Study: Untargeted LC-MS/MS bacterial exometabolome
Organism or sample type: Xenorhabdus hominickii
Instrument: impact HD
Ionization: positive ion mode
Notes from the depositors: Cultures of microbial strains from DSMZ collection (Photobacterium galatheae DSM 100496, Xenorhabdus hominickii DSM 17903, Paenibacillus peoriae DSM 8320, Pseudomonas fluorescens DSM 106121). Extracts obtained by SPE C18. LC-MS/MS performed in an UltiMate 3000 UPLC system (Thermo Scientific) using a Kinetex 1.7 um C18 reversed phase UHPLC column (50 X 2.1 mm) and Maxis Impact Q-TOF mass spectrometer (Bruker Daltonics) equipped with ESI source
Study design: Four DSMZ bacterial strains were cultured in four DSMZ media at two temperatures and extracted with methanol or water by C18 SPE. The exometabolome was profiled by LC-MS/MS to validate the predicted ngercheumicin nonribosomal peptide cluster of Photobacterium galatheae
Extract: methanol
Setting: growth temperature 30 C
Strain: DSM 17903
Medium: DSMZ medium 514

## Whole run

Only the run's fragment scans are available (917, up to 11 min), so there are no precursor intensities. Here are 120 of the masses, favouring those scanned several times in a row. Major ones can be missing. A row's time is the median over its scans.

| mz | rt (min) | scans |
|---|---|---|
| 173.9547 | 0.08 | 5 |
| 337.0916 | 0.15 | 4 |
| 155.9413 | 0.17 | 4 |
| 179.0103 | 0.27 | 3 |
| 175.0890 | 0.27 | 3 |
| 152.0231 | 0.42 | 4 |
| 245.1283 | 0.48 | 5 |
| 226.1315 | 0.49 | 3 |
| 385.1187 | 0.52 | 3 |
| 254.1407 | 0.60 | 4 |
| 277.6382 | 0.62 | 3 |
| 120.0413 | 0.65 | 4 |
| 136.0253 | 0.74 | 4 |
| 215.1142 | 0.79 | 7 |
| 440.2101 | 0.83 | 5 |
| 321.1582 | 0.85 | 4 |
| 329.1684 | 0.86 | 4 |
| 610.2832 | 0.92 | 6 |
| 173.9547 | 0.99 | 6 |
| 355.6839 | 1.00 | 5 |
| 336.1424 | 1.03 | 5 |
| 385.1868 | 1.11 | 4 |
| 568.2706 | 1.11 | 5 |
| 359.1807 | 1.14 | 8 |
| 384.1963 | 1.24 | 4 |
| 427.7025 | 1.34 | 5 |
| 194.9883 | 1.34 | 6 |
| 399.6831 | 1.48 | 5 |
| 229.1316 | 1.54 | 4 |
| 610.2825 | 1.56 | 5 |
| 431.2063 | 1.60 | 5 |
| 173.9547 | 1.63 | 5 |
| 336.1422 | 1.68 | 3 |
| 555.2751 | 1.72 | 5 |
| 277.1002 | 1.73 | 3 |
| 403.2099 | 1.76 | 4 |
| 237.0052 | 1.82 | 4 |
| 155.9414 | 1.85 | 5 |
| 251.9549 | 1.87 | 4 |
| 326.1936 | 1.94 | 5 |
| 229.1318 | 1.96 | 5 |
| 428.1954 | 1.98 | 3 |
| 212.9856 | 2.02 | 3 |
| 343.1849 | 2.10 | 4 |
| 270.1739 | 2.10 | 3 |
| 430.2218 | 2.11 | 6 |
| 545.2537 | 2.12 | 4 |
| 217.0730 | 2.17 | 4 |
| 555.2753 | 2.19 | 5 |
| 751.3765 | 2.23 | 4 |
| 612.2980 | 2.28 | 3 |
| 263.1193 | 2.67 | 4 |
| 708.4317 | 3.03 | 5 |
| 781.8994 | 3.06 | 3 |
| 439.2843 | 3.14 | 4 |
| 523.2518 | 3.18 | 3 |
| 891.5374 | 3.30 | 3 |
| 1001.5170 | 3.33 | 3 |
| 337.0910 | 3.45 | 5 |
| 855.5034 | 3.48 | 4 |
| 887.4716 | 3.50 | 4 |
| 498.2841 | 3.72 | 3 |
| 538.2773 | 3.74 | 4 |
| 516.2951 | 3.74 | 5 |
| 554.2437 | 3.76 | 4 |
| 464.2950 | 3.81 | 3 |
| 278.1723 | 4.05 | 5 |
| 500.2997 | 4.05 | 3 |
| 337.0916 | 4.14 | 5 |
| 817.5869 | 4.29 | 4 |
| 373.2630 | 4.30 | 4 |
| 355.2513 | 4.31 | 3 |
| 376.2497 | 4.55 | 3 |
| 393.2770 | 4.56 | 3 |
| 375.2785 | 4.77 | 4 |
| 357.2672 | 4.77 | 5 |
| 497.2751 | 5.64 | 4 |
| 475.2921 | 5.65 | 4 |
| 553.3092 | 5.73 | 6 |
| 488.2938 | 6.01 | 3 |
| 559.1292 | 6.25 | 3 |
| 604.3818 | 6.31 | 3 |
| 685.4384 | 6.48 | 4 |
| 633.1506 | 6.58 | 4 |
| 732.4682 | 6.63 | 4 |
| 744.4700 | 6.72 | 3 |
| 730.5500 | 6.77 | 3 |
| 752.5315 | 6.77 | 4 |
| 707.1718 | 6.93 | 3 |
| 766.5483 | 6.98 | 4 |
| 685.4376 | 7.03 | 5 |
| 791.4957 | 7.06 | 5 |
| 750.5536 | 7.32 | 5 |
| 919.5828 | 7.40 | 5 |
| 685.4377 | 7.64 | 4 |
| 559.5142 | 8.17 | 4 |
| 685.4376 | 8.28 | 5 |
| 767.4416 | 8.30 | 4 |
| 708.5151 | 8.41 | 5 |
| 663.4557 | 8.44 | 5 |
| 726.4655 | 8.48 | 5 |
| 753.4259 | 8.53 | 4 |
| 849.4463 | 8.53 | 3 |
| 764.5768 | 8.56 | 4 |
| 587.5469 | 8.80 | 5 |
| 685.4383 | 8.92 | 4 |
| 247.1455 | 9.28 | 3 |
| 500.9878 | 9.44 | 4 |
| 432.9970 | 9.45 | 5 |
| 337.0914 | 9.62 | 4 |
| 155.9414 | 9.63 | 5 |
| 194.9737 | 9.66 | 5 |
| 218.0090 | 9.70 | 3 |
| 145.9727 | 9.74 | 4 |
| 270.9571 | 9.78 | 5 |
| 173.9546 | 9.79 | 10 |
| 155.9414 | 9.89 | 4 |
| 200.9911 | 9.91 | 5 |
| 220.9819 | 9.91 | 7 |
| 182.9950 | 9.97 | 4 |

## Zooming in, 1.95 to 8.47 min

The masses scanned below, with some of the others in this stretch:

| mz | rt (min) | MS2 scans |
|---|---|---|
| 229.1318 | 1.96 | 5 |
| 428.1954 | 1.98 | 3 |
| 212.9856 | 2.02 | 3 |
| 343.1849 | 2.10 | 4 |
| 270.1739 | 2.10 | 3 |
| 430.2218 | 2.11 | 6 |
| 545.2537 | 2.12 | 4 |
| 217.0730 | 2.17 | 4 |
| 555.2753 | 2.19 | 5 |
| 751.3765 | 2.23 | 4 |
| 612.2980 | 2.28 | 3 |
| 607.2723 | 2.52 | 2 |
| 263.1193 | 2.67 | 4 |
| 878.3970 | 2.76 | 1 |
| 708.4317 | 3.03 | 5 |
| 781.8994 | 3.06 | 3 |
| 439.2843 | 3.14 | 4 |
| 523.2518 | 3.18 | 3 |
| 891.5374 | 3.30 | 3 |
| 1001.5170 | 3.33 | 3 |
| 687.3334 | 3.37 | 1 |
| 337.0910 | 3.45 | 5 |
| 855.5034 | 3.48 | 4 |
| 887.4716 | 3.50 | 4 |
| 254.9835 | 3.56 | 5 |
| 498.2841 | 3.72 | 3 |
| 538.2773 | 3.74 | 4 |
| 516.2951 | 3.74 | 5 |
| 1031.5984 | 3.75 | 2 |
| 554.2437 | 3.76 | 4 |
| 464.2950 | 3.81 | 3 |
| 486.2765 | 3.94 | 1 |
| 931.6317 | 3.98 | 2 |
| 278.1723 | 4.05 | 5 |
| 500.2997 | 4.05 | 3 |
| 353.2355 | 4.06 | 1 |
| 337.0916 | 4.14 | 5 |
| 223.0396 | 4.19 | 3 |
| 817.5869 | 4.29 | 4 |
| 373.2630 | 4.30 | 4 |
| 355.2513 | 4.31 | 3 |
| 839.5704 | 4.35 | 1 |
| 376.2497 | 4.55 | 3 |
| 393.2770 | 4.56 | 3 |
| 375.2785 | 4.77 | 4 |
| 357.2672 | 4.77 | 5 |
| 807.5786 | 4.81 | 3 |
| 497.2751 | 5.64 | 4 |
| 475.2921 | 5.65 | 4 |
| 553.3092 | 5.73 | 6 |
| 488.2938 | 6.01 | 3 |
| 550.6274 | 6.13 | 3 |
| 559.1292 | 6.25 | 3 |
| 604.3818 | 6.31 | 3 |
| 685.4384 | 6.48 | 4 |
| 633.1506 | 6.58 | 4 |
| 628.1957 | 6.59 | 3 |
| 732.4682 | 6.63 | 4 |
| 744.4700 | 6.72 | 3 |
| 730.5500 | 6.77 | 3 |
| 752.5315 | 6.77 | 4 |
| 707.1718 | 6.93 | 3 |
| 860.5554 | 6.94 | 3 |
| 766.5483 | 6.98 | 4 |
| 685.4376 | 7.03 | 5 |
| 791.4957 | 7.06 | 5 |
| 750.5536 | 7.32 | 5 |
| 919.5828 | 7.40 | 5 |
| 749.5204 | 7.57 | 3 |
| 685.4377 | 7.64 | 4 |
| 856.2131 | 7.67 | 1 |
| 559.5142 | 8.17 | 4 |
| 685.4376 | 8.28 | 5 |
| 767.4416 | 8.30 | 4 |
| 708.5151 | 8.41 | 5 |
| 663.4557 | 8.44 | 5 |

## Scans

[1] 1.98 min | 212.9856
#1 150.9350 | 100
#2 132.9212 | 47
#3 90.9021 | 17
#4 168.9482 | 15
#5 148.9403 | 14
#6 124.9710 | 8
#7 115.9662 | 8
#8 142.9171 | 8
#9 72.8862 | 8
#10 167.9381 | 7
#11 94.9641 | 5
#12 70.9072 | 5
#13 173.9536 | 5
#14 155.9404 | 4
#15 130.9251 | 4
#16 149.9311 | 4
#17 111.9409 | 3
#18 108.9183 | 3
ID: Likely inorganic or metal-containing ion.

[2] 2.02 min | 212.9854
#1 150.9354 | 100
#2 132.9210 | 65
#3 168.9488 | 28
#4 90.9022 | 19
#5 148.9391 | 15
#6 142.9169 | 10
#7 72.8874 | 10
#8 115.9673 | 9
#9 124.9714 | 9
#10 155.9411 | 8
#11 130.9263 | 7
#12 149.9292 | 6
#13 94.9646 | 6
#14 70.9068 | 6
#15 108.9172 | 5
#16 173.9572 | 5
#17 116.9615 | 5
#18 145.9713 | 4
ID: Likely inorganic or metal-containing ion.

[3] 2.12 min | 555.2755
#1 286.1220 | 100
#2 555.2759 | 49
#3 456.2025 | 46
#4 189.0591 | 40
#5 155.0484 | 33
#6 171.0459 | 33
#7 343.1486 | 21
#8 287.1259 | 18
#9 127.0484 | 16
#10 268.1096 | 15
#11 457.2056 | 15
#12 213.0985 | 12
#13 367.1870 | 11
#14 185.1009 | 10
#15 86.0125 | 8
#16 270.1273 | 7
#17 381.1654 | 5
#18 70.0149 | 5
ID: Tentative formulas, best first: C27H43N2O8S+ 0.22. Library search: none.

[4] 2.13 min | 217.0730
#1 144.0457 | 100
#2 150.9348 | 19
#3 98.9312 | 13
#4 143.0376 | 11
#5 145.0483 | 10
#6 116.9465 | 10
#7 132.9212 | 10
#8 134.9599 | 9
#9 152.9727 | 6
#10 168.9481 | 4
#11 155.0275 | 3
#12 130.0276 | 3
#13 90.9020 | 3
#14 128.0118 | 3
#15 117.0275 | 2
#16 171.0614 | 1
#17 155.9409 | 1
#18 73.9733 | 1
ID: Tentative formulas, best first: C10H9N4O2+ 0.14. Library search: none.

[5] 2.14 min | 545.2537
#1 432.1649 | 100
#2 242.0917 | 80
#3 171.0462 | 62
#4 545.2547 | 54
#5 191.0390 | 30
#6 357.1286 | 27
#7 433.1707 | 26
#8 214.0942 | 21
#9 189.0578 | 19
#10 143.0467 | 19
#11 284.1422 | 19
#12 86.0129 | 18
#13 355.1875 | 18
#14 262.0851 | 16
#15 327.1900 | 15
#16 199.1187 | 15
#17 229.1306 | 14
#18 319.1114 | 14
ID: No confident formula. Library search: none.

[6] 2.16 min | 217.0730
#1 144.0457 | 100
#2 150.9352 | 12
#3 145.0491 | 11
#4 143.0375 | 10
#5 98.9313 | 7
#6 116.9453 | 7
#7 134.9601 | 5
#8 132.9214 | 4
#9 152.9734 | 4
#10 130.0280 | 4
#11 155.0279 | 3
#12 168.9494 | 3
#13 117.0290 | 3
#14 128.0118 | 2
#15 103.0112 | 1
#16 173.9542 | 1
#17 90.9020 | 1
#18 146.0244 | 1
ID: Tentative formulas, best first: C10H9N4O2+ 0.22. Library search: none.

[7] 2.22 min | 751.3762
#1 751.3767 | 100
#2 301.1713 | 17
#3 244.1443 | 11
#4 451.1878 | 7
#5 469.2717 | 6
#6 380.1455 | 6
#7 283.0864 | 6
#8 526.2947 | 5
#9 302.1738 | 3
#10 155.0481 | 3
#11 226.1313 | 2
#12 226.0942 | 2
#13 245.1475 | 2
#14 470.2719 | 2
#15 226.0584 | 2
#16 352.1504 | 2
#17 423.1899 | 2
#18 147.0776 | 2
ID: Tentative formulas, best first: C48H51N2O6+ 0.10. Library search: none.

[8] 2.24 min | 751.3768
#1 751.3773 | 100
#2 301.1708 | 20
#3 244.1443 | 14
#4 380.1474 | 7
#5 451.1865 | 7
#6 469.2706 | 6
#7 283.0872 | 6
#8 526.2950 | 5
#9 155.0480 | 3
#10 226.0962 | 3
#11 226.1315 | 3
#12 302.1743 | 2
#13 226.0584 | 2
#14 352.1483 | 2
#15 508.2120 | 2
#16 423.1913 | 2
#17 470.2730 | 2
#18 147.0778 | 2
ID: Tentative formulas, best first: C48H51N2O6+ 0.53. Top candidate: [M+H]+ of C48H50N2O6. Under C48H51N2O6+: fragments: 526.2950 C34H40NO4+, 508.2120 C32H30NO5+, 423.1913 C24H27N2O5+, 380.1474 C22H22NO5+, 301.1708 C21H21N2+, 283.0872 C19H11N2O+, 155.0480 C11H7O+, 147.0778 C5H11N2O3+. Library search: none.

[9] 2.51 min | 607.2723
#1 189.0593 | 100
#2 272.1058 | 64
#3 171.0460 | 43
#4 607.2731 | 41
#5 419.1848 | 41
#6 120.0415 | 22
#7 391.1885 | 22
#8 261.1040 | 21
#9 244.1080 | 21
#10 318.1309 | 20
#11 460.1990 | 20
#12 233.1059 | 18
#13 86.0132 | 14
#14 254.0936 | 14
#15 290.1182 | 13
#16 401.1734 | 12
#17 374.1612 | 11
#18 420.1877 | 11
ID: Tentative formulas, best first: C30H43N2O9S+ 0.10. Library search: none.

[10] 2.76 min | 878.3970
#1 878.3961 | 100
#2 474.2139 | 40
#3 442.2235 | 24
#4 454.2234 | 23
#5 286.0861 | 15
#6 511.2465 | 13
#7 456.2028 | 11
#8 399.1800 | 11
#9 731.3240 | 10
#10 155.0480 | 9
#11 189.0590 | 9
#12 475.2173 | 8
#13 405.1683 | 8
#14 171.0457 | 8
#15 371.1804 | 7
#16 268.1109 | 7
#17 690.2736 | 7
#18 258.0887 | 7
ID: No confident formula. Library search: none.

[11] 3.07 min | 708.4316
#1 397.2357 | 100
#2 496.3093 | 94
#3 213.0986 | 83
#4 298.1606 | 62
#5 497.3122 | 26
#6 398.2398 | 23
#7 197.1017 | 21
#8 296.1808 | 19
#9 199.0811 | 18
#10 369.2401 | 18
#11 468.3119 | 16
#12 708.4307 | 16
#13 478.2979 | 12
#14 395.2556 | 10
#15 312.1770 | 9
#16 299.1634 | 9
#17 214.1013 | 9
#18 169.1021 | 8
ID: Fragments with one fitting formula: 169.1021 C13H13+. Tentative formulas, best first: C38H62NO11+ 0.15. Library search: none.

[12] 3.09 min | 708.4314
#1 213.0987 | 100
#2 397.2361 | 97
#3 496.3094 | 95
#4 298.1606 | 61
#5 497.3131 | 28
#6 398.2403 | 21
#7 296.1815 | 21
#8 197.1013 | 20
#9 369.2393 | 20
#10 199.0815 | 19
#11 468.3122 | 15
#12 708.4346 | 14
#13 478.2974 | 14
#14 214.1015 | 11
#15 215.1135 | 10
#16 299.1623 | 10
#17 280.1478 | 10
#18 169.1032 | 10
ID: Tentative formulas, best first: C38H62NO11+ 0.12. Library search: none.

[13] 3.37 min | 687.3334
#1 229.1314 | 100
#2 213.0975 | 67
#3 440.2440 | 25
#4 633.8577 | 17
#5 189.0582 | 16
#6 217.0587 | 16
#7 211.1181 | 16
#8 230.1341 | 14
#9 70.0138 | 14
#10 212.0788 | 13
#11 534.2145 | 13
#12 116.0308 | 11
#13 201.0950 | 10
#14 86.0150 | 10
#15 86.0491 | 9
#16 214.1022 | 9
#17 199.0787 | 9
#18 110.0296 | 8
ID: Ion C35H41F2N10O3+; neutral C35H40F2N10O3, RDBE 20; structure open.
Peak assignments: 116.0308 C5H4F2N+

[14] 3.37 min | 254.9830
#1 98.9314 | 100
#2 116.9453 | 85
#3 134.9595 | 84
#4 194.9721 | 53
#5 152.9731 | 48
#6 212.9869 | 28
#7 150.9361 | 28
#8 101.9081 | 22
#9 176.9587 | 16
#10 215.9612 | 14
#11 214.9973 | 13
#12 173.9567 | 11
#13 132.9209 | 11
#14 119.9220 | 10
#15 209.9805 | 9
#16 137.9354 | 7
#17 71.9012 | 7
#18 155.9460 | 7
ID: Likely inorganic or metal-containing ion.

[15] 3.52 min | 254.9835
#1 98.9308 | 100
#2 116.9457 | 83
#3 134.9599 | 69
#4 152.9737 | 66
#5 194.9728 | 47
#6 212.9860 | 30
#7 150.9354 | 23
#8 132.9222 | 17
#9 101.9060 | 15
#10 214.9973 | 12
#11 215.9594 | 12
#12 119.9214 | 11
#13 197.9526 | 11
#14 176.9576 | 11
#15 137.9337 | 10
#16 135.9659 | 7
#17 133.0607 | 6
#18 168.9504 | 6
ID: Likely inorganic or metal-containing ion.

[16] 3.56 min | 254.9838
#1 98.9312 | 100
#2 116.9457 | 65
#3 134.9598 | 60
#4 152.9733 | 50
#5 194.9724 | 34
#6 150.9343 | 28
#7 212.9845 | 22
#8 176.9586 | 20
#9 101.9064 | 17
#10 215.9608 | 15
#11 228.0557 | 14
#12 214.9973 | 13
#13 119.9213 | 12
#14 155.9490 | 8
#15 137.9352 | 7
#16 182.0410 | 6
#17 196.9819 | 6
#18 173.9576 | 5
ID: Likely inorganic or metal-containing ion.

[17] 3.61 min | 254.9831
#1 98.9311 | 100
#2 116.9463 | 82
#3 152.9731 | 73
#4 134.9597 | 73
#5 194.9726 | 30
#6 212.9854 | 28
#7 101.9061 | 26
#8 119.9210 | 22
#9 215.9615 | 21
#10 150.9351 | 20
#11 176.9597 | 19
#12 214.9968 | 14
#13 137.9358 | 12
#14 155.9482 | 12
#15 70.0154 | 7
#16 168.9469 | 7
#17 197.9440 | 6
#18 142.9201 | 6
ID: Likely inorganic or metal-containing ion.

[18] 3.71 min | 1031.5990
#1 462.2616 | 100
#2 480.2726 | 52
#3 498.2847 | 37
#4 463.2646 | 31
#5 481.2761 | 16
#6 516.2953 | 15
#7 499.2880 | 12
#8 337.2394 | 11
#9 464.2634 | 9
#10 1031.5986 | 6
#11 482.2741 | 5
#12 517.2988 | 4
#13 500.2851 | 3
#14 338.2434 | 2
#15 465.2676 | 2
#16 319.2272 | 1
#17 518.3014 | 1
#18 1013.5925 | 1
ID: Ion formula C52H91N2O14S2+; adduct and structure open. Class: Steroids and steroid derivatives.
Peak assignments: 462.2616 C29H36NO4+; 1031.5986 C52H91N2O14S2+ precursor

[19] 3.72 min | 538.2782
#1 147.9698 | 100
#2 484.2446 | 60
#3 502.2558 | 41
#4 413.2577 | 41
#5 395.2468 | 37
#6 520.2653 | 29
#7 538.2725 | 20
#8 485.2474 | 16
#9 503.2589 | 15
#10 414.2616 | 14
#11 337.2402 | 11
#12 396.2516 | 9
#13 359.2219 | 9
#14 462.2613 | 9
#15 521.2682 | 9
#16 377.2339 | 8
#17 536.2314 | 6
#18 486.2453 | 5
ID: Precursor loses H2O to 520.2653, 2 H2O to 502.2558, 3 H2O to 484.2446. No confident formula. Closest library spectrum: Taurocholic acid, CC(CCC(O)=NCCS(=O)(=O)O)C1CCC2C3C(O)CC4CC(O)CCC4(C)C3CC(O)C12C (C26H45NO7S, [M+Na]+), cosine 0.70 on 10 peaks; too weak to name it.

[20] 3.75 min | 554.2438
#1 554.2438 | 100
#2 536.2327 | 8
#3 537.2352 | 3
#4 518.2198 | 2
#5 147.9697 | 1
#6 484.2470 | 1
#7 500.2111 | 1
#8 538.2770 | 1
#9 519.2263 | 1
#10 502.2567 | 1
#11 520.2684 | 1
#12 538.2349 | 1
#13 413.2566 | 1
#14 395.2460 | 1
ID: Precursor loses H2O to 536.2327, 2 H2O to 518.2198, 3 H2O to 500.2111. Tentative formulas, best first: C27H40NO9S+ 0.49. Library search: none.

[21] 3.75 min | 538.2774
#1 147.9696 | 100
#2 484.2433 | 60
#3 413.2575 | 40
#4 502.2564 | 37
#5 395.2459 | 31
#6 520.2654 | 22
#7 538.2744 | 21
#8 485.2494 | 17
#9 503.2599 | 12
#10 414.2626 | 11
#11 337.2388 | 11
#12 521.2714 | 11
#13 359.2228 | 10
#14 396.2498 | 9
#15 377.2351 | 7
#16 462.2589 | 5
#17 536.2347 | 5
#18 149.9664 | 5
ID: Precursor loses H2O to 520.2654, 2 H2O to 502.2564, 3 H2O to 484.2433. No confident formula. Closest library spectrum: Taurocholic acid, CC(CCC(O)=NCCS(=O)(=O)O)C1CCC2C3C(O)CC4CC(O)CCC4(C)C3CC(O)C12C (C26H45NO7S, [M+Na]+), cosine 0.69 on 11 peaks; too weak to name it.

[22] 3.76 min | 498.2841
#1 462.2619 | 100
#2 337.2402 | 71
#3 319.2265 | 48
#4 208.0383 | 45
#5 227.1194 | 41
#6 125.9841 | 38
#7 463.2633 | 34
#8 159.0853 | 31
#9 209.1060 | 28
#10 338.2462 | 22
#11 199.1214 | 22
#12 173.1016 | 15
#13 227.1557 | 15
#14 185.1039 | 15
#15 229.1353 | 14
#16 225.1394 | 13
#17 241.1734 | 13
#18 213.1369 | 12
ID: Tentatively the lipid LPS 16:0 (C22H44NO9P, [M+H]+). This spectrum alone may not be enough to confirm it.
Peak assignments: 319.2265 C20H31O3+; 337.2402 C20H33O4+; 462.2619 C22H41NO7P+ loss of 2 H2O

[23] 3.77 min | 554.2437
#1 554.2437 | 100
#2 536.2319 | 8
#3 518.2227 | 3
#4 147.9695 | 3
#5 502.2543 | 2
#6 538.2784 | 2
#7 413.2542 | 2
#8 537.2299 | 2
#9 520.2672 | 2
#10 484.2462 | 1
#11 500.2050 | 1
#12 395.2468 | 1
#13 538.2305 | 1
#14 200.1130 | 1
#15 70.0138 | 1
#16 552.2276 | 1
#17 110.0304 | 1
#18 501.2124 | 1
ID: Level 4: C27H33FN7O3P | [M+H]+.

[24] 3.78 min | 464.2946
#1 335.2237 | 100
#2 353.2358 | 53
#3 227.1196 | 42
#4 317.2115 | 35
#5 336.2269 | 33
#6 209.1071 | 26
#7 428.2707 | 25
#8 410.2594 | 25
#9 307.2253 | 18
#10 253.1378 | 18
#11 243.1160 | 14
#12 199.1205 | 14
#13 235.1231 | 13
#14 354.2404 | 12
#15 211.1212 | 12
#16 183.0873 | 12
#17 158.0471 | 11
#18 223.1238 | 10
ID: Precursor loses 2 H2O to 428.2707, 3 H2O to 410.2594. Tentative formulas, best first: C28H38N3O3+ 0.11. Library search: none.

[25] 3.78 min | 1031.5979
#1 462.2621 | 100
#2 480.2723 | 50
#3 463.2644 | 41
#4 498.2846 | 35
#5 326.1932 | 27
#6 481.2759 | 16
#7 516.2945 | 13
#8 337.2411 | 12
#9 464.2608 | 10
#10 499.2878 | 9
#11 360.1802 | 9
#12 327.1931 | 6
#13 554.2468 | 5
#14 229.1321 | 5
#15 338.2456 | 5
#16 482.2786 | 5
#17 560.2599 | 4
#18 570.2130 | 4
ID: Ion formula C52H91N2O14S2+; adduct and structure open. Class: Steroids and steroid derivatives.
Peak assignments: 229.1321 C14H17N2O+; 337.2411 C17H37O4S+; 462.2621 C29H36NO4+

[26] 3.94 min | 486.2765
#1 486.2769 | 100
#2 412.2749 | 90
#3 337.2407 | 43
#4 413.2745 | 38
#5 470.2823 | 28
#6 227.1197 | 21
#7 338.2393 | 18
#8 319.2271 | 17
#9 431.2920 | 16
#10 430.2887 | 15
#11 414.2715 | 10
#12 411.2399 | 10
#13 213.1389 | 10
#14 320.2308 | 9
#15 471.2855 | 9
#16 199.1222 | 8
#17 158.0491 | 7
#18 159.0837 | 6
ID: Precursor loses C2H2O3 to 412.2749, C2H5NO2 to 411.2399. No confident formula. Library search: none.

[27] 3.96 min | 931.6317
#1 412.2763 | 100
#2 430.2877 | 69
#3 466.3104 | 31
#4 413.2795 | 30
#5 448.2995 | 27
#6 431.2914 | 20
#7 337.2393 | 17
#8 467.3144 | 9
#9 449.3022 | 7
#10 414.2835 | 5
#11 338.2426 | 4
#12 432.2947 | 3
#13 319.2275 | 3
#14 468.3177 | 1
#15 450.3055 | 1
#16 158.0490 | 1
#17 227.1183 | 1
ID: Precursor ion composition C52H87N2O12+; no structure assigned.
Peak assignments: 337.2393 C20H33O4+; 448.2995 C33H38N+; 466.3104 C33H40NO+

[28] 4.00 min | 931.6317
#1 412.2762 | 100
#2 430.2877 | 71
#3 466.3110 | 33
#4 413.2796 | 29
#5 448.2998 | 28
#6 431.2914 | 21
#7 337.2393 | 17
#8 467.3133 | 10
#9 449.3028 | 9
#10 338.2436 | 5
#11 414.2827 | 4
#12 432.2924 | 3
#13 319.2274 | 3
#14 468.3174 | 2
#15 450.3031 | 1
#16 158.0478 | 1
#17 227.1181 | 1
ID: Precursor ion composition C52H87N2O12+; no structure assigned.
Peak assignments: 337.2393 C20H33O4+; 448.2998 C33H38N+; 466.3110 C33H40NO+

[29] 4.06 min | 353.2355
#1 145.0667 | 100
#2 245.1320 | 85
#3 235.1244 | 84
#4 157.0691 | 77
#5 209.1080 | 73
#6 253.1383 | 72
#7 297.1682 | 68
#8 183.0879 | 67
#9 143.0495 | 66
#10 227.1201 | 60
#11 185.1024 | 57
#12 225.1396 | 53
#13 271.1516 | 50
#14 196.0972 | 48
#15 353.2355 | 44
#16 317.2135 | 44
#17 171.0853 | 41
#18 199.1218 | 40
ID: Precursor loses 2 H2O to 317.2135. No confident formula. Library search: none.

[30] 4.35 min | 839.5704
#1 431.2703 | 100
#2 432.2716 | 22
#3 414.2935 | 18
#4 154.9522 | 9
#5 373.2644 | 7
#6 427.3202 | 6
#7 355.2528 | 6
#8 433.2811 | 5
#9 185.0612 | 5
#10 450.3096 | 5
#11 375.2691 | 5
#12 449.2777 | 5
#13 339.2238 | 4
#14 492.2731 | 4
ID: Tentative: Muricholic acid (C24H40O5, [2M+Na]+), CC(CCC(=O)O)C1CCC2C3C(O)C(O)C4CC(O)CCC4(C)C3CCC12C, or a close isomer. Ambiguous: CC(CC(O)C(=O)O)C1CCC2C3C(O)CC4CC(O)CCC4(C)C3CCC12C fits too. Compound class: Lipids and lipid-like molecules > Steroids and steroid derivatives.
Peak assignments: 433.2811 C22H41O8+

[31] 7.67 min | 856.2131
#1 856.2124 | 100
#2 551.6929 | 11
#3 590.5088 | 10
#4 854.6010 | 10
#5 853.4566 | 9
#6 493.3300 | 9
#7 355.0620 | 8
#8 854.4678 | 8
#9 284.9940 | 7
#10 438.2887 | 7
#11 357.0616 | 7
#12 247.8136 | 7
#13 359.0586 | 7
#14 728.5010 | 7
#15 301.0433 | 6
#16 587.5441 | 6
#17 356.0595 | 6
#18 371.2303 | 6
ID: Ion formula probably C42H40NaO18+. The selected precursor is its M+1 isotope peak.

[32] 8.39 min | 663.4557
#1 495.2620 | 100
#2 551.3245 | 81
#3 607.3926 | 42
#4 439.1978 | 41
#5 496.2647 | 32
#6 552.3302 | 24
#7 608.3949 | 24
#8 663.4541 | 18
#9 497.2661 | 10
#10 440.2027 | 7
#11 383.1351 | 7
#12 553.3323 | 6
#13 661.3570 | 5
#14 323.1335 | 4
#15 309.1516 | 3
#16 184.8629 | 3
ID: Ion formula C42H64O4P+; adduct and structure open. Class: Organic phosphoric acids and derivatives.
Peak assignments: 495.2620 C30H40O4P+; 551.3245 C34H48O4P+; 607.3926 C38H56O4P+ loss of C4H8; 663.4541 C42H64O4P+ precursor

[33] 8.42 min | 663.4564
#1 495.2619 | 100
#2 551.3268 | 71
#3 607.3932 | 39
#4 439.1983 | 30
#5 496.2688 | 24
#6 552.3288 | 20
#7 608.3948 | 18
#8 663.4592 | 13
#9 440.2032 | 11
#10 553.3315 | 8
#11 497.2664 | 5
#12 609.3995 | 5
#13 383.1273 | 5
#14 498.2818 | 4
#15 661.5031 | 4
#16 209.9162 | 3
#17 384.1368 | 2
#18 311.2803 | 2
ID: Ion formula C42H64O4P+; adduct and structure open. Class: Organic phosphoric acids and derivatives.
Peak assignments: 495.2619 C30H40O4P+; 551.3268 C34H48O4P+; 607.3932 C38H56O4P+ loss of C4H8; 663.4592 C42H64O4P+ precursor

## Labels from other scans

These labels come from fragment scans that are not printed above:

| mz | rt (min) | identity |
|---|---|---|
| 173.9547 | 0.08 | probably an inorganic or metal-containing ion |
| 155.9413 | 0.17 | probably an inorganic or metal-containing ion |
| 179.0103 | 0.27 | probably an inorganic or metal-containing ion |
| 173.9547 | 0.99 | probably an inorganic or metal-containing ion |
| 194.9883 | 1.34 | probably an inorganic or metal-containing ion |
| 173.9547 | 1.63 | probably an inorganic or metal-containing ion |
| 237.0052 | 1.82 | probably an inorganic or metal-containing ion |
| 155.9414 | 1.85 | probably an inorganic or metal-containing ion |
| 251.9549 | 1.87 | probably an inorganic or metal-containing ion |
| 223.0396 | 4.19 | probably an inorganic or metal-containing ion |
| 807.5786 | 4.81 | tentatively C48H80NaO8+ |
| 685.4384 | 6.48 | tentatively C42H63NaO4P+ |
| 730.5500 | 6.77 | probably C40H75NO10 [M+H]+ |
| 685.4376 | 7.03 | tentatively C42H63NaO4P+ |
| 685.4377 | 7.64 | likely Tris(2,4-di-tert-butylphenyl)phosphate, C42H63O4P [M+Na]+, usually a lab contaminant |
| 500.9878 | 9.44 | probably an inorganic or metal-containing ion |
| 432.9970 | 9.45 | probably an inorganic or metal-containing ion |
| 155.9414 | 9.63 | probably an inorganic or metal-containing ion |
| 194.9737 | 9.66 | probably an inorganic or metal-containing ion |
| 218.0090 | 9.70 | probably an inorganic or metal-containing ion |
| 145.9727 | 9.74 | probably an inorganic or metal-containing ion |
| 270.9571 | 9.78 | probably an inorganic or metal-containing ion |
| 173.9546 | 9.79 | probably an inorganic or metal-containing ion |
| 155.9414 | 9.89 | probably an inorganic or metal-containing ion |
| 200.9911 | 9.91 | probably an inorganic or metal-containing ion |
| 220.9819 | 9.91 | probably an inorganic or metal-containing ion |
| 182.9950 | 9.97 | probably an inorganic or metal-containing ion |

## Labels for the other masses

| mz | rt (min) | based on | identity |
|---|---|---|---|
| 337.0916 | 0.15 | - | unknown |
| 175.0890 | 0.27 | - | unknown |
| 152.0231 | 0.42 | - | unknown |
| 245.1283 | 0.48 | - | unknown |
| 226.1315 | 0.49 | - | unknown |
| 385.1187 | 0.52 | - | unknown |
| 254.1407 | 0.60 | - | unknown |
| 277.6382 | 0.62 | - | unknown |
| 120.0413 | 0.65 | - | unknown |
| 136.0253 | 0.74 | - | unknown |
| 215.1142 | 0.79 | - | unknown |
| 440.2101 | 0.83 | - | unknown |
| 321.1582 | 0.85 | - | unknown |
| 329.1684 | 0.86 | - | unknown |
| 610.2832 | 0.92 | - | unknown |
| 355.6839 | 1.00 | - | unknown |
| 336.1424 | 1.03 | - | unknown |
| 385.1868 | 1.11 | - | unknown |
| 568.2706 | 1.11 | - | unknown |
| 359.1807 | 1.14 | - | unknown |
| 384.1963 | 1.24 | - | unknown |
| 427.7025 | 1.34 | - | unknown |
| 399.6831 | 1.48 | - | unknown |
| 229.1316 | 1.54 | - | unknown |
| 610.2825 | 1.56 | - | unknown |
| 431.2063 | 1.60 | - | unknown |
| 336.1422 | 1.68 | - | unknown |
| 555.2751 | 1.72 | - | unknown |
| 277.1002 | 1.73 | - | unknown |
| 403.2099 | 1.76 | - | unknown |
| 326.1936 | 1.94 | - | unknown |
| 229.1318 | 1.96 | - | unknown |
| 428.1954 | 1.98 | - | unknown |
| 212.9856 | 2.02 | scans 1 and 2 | probably an inorganic or metal-containing ion |
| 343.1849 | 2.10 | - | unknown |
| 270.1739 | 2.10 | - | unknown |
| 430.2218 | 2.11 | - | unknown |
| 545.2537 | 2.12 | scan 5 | unknown |
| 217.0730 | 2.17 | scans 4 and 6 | unknown |
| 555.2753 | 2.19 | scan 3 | unknown |
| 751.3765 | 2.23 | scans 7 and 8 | unknown |
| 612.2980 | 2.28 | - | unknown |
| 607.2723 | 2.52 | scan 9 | unknown |
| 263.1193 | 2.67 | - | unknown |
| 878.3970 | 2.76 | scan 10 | unknown |
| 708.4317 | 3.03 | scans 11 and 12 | unknown |
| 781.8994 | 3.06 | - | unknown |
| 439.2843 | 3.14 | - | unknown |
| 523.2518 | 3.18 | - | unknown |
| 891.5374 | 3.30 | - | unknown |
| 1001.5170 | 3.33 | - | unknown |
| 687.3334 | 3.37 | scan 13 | C35H41F2N10O3+ |
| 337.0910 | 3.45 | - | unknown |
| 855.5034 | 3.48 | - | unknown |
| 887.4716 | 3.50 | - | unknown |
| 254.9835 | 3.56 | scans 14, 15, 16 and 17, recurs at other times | probably an inorganic or metal-containing ion (perhaps background, or a peak's tail) |
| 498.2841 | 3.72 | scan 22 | tentatively LPS 16:0, C22H44NO9P [M+H]+ |
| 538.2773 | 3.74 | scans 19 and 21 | unknown |
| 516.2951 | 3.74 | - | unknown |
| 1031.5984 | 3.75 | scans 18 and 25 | C52H91N2O14S2+ |
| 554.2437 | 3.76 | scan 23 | probably C27H33FN7O3P [M+H]+ |
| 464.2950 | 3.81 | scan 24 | unknown |
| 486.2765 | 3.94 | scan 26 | unknown |
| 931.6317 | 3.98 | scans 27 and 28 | C52H87N2O12+ |
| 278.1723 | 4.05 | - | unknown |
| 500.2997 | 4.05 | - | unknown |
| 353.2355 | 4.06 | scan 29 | unknown |
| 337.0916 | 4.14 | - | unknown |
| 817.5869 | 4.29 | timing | probably [2M+H]+ of the molecule that gives 839.5704 (tentatively Muricholic acid or an isomer) |
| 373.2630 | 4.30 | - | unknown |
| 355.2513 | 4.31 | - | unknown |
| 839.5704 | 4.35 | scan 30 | tentatively Muricholic acid or an isomer, C24H40O5 [2M+Na]+ |
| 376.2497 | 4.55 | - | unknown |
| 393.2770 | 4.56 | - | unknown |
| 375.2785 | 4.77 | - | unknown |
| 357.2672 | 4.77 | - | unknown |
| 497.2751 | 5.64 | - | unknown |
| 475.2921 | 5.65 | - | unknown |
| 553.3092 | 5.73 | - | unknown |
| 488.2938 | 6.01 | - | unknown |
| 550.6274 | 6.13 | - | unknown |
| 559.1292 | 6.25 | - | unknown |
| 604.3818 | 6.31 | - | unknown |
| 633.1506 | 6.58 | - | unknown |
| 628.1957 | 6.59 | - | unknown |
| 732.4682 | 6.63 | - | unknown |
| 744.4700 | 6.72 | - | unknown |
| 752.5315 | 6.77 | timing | probably [M+Na]+ of the molecule that gives 730.5500 (C40H75NO10) |
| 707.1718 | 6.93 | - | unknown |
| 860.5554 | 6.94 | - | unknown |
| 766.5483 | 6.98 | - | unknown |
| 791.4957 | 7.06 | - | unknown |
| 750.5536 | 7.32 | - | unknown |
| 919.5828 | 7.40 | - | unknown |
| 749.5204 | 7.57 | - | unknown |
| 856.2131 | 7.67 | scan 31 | perhaps an isotope peak of C42H40NaO18+ |
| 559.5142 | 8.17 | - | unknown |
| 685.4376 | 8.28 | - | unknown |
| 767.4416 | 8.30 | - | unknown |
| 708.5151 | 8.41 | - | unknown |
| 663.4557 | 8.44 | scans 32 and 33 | C42H64O4P+ |
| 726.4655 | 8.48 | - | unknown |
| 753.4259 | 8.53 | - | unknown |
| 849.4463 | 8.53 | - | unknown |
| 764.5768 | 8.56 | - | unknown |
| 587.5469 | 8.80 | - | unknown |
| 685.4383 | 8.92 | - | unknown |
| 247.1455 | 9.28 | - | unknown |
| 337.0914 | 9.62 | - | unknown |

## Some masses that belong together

- At 4.35 min, 2 masses probably come from one molecule, tentatively Muricholic acid or an isomer (C24H40O5): 839.5704 [2M+Na]+ and 817.5869 [2M+H]+.
- At 6.77 min, 2 masses probably come from one molecule, C40H75NO10: 730.5500 [M+H]+ and 752.5315 [M+Na]+.